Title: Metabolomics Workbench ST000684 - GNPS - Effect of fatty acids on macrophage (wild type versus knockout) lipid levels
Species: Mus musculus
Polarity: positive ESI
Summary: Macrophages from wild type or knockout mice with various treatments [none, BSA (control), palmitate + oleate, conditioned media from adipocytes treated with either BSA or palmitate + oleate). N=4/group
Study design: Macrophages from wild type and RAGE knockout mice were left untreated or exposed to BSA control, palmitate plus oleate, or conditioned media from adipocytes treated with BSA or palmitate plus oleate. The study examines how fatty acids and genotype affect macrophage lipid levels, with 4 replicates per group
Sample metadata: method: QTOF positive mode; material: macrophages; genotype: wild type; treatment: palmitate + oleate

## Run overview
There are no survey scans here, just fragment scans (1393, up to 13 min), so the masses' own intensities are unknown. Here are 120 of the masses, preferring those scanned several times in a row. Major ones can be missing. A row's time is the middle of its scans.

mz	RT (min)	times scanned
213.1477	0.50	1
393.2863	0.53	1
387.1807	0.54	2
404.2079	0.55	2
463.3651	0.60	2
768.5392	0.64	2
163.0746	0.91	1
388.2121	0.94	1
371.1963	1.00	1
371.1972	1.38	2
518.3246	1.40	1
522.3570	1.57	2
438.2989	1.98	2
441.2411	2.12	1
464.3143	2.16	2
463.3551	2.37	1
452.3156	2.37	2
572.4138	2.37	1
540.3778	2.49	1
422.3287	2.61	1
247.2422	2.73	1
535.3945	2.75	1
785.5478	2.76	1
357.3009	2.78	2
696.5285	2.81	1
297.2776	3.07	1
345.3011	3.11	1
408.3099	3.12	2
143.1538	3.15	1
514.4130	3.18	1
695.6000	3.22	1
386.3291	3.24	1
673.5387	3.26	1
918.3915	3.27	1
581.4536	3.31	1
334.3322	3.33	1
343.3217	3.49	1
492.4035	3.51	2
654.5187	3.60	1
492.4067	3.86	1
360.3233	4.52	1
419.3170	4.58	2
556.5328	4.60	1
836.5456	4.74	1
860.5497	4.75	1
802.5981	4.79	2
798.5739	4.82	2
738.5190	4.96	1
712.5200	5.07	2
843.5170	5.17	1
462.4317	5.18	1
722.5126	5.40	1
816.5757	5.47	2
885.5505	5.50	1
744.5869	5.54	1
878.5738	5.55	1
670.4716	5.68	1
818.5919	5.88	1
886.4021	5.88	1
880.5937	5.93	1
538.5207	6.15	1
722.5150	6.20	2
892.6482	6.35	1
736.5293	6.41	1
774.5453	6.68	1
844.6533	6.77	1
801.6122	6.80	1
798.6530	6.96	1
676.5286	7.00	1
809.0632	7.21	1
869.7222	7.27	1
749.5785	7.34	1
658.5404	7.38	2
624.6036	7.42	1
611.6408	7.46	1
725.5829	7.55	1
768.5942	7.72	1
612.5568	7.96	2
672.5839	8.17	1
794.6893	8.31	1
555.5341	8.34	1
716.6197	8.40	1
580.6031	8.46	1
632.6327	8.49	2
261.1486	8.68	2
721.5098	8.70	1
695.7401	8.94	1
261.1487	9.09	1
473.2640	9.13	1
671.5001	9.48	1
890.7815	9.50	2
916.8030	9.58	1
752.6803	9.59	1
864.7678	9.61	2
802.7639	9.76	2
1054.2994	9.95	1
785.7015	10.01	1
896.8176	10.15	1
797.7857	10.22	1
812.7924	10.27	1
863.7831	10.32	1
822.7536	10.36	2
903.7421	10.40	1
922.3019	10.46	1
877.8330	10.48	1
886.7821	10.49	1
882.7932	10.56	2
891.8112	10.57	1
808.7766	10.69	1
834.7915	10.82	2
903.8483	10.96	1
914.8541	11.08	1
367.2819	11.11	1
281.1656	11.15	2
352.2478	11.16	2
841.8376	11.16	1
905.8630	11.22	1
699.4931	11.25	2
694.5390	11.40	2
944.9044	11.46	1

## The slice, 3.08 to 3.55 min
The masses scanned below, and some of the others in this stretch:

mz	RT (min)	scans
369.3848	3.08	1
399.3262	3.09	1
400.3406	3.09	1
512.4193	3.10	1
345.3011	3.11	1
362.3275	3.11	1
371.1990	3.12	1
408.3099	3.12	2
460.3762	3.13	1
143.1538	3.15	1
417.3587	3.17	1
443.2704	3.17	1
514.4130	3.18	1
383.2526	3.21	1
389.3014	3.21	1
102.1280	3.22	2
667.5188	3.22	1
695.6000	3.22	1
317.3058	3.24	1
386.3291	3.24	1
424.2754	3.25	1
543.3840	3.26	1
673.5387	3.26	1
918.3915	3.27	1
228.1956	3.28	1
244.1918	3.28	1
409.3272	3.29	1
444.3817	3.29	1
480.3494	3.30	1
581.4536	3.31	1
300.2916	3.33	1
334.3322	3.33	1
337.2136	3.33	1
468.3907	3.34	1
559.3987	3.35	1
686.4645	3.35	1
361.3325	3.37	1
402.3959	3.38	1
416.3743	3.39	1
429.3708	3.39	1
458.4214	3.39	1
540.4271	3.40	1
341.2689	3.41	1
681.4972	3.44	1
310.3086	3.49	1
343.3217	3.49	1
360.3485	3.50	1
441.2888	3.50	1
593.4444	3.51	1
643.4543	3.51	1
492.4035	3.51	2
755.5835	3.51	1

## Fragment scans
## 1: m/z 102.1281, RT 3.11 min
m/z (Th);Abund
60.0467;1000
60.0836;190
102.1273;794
Ion formula probably C6H16N+.

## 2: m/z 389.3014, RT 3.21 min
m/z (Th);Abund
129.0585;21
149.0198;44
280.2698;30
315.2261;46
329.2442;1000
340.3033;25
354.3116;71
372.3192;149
Tentative formulas, best first: C20H41N2O5+ 0.32.

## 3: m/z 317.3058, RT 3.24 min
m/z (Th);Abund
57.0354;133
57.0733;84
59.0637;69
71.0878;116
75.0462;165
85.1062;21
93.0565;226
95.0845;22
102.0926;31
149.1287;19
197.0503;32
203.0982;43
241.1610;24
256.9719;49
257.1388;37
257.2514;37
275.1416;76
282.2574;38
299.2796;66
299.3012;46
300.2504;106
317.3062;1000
Composition C19H41O3+; not identified further.

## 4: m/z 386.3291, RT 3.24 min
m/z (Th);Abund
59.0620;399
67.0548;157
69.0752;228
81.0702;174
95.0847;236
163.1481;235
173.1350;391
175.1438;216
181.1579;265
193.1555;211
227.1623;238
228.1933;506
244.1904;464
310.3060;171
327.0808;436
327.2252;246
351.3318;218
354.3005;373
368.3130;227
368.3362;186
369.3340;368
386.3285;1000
Ion formula probably C22H44NO4+. A better scan would help confirm this.

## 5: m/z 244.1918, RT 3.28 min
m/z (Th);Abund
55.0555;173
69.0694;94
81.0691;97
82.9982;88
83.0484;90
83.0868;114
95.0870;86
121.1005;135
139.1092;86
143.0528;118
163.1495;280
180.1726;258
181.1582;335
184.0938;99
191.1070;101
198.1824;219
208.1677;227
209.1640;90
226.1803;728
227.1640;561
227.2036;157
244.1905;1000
Likely formula C13H25NO3 ([M+H]+, ion C13H26NO3+).

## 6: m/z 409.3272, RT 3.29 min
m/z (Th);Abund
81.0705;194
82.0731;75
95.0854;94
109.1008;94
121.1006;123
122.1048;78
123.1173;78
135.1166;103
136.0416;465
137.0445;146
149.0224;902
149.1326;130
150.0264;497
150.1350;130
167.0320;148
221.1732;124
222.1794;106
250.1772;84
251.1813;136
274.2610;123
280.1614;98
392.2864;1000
By mass alone: 149.1326 C11H17+, 135.1166 C10H15+, 123.1173 C9H15+, 121.1006 C9H13+, 109.1008 C8H13+, 95.0854 C7H11+, 81.0705 C6H9+.

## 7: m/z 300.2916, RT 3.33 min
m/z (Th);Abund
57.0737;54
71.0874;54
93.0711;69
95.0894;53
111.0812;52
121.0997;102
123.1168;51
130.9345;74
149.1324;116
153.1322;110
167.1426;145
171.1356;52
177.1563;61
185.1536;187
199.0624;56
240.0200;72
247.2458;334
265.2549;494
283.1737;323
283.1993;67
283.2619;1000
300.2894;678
Composition C18H38NO2+; not identified further. A better scan would help confirm this.

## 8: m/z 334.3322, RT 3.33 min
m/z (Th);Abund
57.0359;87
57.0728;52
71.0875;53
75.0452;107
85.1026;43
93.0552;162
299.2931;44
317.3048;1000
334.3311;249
Tentatively the lipid MG O-16:0 (C19H40O3, [M+NH4]+).
Assigned peaks:
93.0552 C3H9O3+
299.2931 C19H39O2+ (H2O + NH3 lost)
317.3048 C19H41O3+ (NH3 lost)
334.3311 C19H44NO3+ precursor

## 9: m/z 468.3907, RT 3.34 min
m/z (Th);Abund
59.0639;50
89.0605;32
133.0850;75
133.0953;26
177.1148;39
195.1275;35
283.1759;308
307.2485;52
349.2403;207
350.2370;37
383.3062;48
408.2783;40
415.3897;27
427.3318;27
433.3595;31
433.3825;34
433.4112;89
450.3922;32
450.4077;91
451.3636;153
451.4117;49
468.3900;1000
Likely formula C24H50O7 ([M+NH4]+, ion C24H54NO7+).

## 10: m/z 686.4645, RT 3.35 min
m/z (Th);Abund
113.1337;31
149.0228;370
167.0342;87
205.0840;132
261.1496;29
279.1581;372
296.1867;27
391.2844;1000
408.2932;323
Ion formula probably C40H64NO8+. Another ion of the same compound would help confirm this.
Assigned peaks:
149.0228 C8H5O3+
167.0342 C8H7O4+
279.1581 C16H23O4+
391.2844 C24H39O4+
408.2932 C20H42NO7+

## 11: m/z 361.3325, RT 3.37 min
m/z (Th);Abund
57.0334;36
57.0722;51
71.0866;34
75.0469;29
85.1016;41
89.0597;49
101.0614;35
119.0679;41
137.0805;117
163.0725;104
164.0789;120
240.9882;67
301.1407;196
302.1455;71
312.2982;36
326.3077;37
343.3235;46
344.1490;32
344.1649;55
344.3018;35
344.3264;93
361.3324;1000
Ion formula probably C21H45O4+. This spectrum alone may not be enough to confirm it.

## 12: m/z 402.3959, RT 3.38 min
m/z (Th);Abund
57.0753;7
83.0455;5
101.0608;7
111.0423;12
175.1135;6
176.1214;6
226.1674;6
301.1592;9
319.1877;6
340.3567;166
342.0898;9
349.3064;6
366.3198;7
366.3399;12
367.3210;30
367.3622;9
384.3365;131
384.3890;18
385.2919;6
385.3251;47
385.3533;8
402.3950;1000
Ion formula probably C24H52NO3+. A better scan would help confirm this.

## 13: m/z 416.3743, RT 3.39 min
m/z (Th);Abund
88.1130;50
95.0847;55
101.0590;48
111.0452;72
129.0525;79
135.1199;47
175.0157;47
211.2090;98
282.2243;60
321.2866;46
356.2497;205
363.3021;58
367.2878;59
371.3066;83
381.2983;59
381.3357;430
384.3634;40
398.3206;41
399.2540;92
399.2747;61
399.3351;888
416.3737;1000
Ion formula probably C24H50NO4+.

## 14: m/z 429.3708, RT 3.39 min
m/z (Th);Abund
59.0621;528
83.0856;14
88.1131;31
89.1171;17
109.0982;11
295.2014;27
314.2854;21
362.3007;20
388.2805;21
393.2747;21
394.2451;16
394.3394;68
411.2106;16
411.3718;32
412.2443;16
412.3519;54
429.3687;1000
Ion formula probably C24H49N2O4+. Another ion of the same compound would help confirm this.

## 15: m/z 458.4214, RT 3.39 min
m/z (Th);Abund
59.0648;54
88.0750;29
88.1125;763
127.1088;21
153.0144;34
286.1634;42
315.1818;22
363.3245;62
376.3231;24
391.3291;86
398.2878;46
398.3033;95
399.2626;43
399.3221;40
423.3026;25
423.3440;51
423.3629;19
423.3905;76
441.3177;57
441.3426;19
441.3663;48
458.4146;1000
Tentative formulas, best first: C27H56NO4+ 0.13. By mass alone: 88.1125 C5H14N+.

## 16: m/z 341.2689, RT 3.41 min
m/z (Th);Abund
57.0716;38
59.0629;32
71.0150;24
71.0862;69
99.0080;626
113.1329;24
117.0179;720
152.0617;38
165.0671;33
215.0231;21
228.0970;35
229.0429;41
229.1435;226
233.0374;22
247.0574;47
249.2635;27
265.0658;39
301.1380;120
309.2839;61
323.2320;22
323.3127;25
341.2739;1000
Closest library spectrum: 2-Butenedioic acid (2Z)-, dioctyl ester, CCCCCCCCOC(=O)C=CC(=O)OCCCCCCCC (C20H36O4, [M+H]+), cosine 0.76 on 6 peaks; too weak to name it. Tentative formulas, best first: C20H37O4+ 0.78. If right, neutral C20H36O4, [M+H]+. If C20H37O4+: fragment formulas: 229.1435 C12H21O4+, 117.0179 C4H5O4+, 99.0080 C4H3O3+, 71.0862 C5H11+.

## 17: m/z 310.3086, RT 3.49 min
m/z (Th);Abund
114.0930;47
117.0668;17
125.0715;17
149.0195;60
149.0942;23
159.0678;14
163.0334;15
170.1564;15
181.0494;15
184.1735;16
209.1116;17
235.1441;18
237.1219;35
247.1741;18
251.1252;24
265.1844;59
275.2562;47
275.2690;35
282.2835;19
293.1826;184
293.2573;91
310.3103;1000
Ion formula probably C20H40NO+. A better scan would help confirm this.

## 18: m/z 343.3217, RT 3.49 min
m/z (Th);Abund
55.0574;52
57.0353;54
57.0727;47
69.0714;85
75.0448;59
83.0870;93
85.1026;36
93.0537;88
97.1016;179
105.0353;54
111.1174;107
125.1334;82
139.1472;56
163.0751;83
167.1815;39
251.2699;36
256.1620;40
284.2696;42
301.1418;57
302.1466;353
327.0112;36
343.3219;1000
Composition C21H43O3+; not identified further.

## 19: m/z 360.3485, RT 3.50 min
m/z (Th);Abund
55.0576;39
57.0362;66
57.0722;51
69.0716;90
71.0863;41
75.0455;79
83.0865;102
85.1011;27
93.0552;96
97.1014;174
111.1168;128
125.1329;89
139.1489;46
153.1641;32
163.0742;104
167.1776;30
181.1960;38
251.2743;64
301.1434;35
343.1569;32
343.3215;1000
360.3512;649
Tentative formulas, best first: C21H46NO3+ 0.85. If C21H46NO3+: peaks explained: 343.3215 C21H43O3+, 251.2743 C18H35+, 139.1489 C10H19+, 125.1329 C9H17+, 111.1168 C8H15+, 97.1014 C7H13+, 93.0552 C3H9O3+, 83.0865 C6H11+, 71.0863 C5H11+. Neutral losses: NH3 to 343.3215.

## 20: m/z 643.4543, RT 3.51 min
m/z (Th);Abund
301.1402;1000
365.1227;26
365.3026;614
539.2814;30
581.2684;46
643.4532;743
Ion formula probably C37H64NaO7+.
Assigned peaks:
301.1402 C16H22NaO4+
643.4532 C37H64NaO7+ precursor

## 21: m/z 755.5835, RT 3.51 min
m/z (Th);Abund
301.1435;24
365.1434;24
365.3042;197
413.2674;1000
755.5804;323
Tentative formulas, best first: C47H79O7+ 0.41.

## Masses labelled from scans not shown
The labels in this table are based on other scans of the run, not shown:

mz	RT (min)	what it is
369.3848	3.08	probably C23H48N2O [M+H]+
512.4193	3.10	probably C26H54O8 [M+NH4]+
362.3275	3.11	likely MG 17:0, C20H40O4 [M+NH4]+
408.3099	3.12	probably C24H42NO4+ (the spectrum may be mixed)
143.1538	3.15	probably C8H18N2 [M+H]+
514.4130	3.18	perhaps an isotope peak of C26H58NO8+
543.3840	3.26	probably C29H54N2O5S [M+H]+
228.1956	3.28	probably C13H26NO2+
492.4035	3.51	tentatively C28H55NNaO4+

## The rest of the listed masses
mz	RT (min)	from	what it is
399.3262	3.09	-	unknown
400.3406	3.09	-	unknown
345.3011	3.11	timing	probably [M+H]+ of the molecule that gives 362.3275 (likely MG 17:0)
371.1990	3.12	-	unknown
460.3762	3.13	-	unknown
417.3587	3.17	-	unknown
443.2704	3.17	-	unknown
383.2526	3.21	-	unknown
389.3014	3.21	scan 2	unknown
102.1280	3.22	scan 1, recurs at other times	tentatively C6H16N+ (perhaps background, or a peak's tail)
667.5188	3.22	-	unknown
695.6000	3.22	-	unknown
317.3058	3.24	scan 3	probably C19H41O3+
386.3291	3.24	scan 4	tentatively C22H44NO4+
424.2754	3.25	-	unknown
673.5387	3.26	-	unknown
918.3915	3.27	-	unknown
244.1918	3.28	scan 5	probably C13H25NO3 [M+H]+
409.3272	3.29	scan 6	unknown
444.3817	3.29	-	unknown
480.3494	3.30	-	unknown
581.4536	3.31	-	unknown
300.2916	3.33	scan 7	probably C18H38NO2+
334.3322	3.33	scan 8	tentatively MG O-16:0, C19H40O3 [M+NH4]+
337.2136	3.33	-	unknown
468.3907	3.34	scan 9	probably C24H50O7 [M+NH4]+
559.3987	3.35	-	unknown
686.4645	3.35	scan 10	tentatively C40H64NO8+
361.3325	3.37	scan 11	tentatively C21H45O4+
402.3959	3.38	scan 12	tentatively C24H52NO3+
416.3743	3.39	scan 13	tentatively C24H50NO4+
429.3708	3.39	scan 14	tentatively C24H49N2O4+
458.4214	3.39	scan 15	unknown
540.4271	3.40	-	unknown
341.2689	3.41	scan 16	unknown
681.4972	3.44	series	likely an ethoxylated polymer, in a series with steps of C2H4O
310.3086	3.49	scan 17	tentatively C20H40NO+
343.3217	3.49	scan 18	probably C21H43O3+
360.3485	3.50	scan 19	unknown
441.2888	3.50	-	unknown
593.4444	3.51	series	likely an ethoxylated polymer, in a series with steps of C2H4O
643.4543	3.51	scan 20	tentatively C37H64NaO7+
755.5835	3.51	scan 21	unknown

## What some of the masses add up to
- At 3.11 min, 2 masses probably come from one molecule, likely MG 17:0 (C20H40O4): 362.3275 [M+NH4]+ and 345.3011 [M+H]+.